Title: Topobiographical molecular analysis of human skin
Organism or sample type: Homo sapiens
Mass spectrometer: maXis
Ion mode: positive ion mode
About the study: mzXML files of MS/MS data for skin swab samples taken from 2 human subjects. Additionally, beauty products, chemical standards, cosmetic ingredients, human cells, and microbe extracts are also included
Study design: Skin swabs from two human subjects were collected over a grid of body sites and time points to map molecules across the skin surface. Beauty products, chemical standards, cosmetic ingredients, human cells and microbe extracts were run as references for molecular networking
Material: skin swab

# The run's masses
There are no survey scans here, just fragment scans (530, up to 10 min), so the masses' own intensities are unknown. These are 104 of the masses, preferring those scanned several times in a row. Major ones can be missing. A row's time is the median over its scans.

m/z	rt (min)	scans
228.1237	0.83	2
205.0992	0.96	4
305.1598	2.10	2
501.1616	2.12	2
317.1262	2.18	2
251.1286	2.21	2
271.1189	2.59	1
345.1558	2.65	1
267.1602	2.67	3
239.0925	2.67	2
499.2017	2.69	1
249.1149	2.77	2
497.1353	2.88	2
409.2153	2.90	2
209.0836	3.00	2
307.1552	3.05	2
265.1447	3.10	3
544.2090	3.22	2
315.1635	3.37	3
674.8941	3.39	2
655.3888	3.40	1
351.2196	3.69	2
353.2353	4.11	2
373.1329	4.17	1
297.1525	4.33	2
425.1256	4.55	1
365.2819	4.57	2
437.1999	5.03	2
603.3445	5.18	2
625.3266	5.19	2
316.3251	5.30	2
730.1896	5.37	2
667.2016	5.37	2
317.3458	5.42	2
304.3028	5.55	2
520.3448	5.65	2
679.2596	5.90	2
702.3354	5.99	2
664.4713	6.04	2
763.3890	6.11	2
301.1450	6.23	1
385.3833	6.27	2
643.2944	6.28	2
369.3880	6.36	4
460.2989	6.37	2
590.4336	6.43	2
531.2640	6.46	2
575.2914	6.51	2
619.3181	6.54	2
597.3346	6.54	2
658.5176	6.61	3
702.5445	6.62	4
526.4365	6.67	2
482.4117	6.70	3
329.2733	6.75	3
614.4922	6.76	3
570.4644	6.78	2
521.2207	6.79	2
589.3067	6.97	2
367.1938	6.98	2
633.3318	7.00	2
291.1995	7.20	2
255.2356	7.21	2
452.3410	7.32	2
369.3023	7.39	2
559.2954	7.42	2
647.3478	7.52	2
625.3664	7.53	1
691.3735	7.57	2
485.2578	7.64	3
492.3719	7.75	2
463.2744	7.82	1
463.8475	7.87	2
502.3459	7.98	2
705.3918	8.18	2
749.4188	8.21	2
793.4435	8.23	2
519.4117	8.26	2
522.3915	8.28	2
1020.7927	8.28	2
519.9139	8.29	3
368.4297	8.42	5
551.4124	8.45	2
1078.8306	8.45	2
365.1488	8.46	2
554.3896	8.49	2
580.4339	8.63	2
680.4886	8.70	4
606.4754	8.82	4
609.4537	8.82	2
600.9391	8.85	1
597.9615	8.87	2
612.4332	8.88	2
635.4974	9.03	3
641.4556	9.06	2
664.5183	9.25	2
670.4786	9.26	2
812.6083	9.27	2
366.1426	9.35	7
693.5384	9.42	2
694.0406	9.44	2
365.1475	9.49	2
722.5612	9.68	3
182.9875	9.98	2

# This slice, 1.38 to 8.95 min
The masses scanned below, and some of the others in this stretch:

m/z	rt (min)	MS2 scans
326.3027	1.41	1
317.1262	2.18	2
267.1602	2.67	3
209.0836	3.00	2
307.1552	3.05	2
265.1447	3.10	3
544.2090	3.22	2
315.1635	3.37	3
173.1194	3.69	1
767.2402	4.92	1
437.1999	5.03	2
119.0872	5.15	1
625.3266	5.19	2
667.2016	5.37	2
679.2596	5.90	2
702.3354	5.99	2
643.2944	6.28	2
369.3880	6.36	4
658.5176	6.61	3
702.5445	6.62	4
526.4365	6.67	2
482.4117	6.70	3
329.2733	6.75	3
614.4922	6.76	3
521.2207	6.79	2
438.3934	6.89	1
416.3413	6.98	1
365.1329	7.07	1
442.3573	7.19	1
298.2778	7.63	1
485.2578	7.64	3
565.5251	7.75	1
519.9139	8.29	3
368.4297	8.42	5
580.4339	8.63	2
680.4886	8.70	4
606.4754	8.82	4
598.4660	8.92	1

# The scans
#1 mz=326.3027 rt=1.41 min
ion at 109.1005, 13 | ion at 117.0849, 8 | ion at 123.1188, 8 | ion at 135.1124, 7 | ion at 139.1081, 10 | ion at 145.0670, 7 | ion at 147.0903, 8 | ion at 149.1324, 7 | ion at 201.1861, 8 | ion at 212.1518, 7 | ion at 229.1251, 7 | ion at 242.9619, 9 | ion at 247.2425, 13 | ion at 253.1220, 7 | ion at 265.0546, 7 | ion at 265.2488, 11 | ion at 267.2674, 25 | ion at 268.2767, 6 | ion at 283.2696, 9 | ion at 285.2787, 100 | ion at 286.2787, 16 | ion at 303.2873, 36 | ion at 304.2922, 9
Composition C20H40NO2+; not identified further. (p = 0.95).
Peak assignments: 285.2787: C18H37O2+ loss of C2H3N | 267.2674: C18H35O+ loss of C2H5NO | 265.2488: C18H33O+ loss of C2H7NO | 247.2425: C18H31+ | 201.1861: C12H25O2+ | 149.1324: C11H17+ | 109.1005: C8H13+

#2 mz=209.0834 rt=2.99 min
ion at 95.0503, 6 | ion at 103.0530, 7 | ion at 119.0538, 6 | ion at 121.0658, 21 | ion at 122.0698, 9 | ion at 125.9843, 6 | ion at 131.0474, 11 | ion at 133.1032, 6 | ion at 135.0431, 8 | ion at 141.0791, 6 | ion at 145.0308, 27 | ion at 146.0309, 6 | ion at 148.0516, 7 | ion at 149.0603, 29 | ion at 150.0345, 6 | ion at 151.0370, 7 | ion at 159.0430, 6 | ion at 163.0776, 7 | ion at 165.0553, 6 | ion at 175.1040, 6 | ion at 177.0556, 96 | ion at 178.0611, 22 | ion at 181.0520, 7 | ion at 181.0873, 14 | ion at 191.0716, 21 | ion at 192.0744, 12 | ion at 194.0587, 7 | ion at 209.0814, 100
Tentative composition C11H13O4+. (p = 0.68).
Candidates for C11H12O4 [M+H]+, with the chance of each: Sinapaldehyde, COc1cc(C=CC=O)cc(OC)c1O 10% | COC(=O)C1=COC2OCC3=CCC1C32 4% | COC(=O)C1=CC2OC1(C)C1(CC1)C2=O 4% | something else 82%
Peak assignments: 209.0814: C11H13O4+ (precursor) | 177.0556: C10H9O3+ loss of CH4O | 165.0553: C9H9O3+ loss of C2H4O | 159.0430: C10H7O2+ | 151.0370: C8H7O3+ loss of C3H6O | 149.0603: C9H9O2+ loss of C2H4O2 | 135.0431: C8H7O2+ loss of C3H6O2 | 131.0474: C9H7O+ loss of C2H6O3 | 121.0658: C8H9O+ loss of C3H4O3 | 103.0530: C8H7+ | 95.0503: C6H7O+

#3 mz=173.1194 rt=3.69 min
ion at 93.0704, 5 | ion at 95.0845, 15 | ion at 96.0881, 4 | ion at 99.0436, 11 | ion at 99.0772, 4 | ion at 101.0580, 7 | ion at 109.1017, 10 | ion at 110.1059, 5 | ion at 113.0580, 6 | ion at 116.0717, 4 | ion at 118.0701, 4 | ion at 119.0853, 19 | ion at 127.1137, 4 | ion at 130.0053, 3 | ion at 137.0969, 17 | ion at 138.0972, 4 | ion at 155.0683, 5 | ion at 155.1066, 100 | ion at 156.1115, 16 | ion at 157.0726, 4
Likely formula C9H16O3 ([M+H]+, ion C9H17O3+). (p = 0.95).
Candidates for C9H16O3 [M+H]+, with the chance of each: 4-oxononanoic acid, CCCCCC(=O)CCC(=O)O 20% | 6-(2-hydroxybutyl)oxan-2-one, CCC(O)CC1CCCC(=O)O1 6% | something else 74%
Peak assignments: 155.1066: C9H15O2+ loss of H2O | 137.0969: C9H13O+ loss of 2 H2O | 119.0853: C9H11+ loss of 3 H2O | 113.0580: C6H9O2+ loss of C3H8O | 109.1017: C8H13+ loss of CH2O2 + H2O | 101.0580: C5H9O2+ loss of C4H8O | 99.0436: C5H7O2+ loss of C4H10O | 95.0845: C7H11+ loss of C2H6O3 | 93.0704: C7H9+

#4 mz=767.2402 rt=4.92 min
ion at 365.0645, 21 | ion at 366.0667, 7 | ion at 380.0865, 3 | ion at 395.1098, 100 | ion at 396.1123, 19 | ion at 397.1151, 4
Composition C40H40NaO14+; not identified further. (p = 1.00) Class: Flavonoids.

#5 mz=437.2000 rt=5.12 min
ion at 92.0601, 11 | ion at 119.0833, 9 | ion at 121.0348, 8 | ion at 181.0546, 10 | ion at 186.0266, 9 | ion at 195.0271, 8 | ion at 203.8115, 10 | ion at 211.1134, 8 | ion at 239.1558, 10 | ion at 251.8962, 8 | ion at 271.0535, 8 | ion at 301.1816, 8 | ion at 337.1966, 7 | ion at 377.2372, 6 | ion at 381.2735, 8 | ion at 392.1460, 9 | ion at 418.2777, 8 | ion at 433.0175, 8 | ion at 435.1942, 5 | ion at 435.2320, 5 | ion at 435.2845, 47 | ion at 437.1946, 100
Tentative composition C22H27FN4NaO3+. This ion alone may not settle the call.

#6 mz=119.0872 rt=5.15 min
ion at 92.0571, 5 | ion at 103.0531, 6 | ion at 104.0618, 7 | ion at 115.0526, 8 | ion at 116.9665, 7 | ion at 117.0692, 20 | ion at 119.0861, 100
Tentative composition C9H11+.

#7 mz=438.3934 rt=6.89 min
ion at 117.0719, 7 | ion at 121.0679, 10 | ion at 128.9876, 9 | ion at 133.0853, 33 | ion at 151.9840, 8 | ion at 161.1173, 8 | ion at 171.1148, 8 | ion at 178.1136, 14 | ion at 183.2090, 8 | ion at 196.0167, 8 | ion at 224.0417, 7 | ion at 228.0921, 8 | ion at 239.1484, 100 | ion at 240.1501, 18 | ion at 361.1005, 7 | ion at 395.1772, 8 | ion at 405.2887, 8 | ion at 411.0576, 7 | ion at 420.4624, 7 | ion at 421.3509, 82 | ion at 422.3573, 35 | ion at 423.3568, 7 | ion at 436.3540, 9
Tentative composition C27H52NO3+. This ion alone may not settle the call.

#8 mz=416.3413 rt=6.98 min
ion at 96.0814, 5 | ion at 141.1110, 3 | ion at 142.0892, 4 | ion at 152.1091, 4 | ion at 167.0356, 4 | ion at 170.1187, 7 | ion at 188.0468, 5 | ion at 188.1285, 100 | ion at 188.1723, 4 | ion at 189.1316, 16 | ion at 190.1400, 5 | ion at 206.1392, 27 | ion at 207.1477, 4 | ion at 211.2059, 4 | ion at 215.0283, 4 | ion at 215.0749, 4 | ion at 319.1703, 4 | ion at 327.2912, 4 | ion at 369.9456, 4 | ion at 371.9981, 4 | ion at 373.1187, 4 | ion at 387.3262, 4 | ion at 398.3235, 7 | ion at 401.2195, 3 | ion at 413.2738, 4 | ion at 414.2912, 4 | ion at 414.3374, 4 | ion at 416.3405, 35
Likely formula C23H45NO5 ([M+H]+, ion C23H46NO5+). (p = 0.92). Class: Fatty Acyls.
Candidates for C23H45NO5 [M+H]+, with the chance of each: CCCCCCCCCCCCCC(=O)OCCCNC(=O)C(O)C(C)(C)CO (in silico) 14% | something else 86%
Peak assignments: 398.3235: C23H44NO4+ loss of H2O | 211.2059: C14H27O+ | 206.1392: C9H20NO4+ | 188.1285: C9H18NO3+ | 96.0814: C6H10N+

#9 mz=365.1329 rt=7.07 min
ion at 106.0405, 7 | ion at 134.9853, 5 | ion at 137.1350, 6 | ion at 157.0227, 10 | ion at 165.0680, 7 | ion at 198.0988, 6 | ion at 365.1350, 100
Likely formula C20H22O5 ([M+Na]+, ion C20H22NaO5+). This ion alone may not settle the call. (p = 0.70)

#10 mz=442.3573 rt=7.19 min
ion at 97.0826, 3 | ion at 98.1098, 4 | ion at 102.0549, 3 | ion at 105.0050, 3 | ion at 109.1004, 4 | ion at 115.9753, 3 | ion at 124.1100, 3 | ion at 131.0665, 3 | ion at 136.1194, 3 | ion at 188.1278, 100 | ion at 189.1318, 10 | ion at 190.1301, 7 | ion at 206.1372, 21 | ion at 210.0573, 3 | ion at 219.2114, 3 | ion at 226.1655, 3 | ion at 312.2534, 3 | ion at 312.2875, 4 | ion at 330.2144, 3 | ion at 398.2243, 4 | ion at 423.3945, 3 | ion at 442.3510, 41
Likely formula C25H47NO5 ([M+H]+, ion C25H48NO5+). (p = 0.90).
Peak assignments: 442.3510: C25H48NO5+ (precursor) | 312.2875: C19H38NO2+ | 206.1372: C9H20NO4+ | 188.1278: C9H18NO3+ | 109.1004: C8H13+

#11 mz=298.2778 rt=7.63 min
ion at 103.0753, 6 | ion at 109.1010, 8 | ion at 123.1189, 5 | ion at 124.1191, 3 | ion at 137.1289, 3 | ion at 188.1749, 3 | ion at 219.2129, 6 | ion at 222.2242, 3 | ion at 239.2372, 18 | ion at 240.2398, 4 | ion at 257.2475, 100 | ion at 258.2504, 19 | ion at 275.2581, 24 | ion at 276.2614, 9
Composition C18H36NO2+; not identified further. (p = 0.95).
Peak assignments: 257.2475: C16H33O2+ loss of C2H3N | 239.2372: C16H31O+ loss of C2H5NO | 109.1010: C8H13+ | 103.0753: C5H11O2+

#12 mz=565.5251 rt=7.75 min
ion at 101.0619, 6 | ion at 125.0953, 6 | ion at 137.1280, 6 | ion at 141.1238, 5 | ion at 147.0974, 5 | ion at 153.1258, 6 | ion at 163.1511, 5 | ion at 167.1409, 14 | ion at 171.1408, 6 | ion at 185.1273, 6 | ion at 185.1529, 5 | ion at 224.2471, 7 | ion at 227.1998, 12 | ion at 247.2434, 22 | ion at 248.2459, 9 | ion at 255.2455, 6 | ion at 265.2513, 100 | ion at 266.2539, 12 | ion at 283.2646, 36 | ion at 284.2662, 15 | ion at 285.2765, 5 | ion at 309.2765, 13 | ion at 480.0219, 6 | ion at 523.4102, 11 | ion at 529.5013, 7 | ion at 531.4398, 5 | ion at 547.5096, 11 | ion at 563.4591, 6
Composition C36H69O4+; not identified further. (p = 1.00).
Peak assignments: 547.5096: C36H67O3+ loss of H2O | 309.2765: C20H37O2+ | 285.2765: C18H37O2+ | 283.2646: C18H35O2+ | 265.2513: C18H33O+ | 247.2434: C18H31+ | 227.1998: C14H27O2+ | 185.1529: C11H21O2+ | 167.1409: C11H19O+ | 153.1258: C10H17O+ | 125.0953: C8H13O+

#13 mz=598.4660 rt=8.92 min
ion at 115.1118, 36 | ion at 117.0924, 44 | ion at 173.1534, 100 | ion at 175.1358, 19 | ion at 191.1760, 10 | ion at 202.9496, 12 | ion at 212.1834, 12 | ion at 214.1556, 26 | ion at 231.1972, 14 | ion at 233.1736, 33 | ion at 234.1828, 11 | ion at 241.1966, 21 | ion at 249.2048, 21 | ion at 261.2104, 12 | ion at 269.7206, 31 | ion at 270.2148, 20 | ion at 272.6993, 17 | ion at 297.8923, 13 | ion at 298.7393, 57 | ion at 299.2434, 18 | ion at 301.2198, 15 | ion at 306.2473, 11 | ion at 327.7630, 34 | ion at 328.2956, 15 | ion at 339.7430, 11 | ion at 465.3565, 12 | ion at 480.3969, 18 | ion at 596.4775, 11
Composition C34H64NO7+; not identified further. This ion alone may not settle the call. (p = 0.91).
Peak assignments: 480.3969: C29H54NO4+ | 465.3565: C28H49O5+ | 249.2048: C13H29O4+ | 234.1828: C15H24NO+ | 233.1736: C12H25O4+ | 173.1534: C10H21O2+ | 115.1118: C7H15O+

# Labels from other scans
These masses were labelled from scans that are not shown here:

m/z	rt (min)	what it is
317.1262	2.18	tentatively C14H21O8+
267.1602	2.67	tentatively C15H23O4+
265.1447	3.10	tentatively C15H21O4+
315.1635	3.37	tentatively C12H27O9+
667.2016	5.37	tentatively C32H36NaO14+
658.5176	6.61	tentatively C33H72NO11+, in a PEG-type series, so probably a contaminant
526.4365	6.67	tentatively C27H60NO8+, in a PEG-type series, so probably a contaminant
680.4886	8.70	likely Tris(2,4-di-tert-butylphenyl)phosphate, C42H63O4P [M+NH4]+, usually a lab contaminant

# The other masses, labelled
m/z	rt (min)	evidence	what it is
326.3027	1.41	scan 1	C20H40NO2+
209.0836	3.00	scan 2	tentatively C11H13O4+
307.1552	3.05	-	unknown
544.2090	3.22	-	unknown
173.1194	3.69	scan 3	probably C9H16O3 [M+H]+
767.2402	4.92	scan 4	C40H40NaO14+
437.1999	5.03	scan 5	tentatively C22H27FN4NaO3+
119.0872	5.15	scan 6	tentatively C9H11+
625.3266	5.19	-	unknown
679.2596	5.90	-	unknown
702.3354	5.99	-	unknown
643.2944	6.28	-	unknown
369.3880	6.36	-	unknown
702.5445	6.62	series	probably an ethoxylated polymer, one of a series 44.026 Da apart in neutral mass
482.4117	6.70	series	probably an ethoxylated polymer, one of a series 44.026 Da apart in neutral mass
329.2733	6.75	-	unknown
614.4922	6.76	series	probably an ethoxylated polymer, one of a series 44.026 Da apart in neutral mass
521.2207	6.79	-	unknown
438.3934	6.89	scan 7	tentatively C27H52NO3+
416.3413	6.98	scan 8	probably C23H45NO5 [M+H]+
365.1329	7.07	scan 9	probably C20H22O5 [M+Na]+
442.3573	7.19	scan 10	probably C25H47NO5 [M+H]+
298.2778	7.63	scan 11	C18H36NO2+
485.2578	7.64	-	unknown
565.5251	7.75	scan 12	C36H69O4+
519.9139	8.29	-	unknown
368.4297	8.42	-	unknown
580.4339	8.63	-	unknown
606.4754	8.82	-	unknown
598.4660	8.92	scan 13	probably C34H64NO7+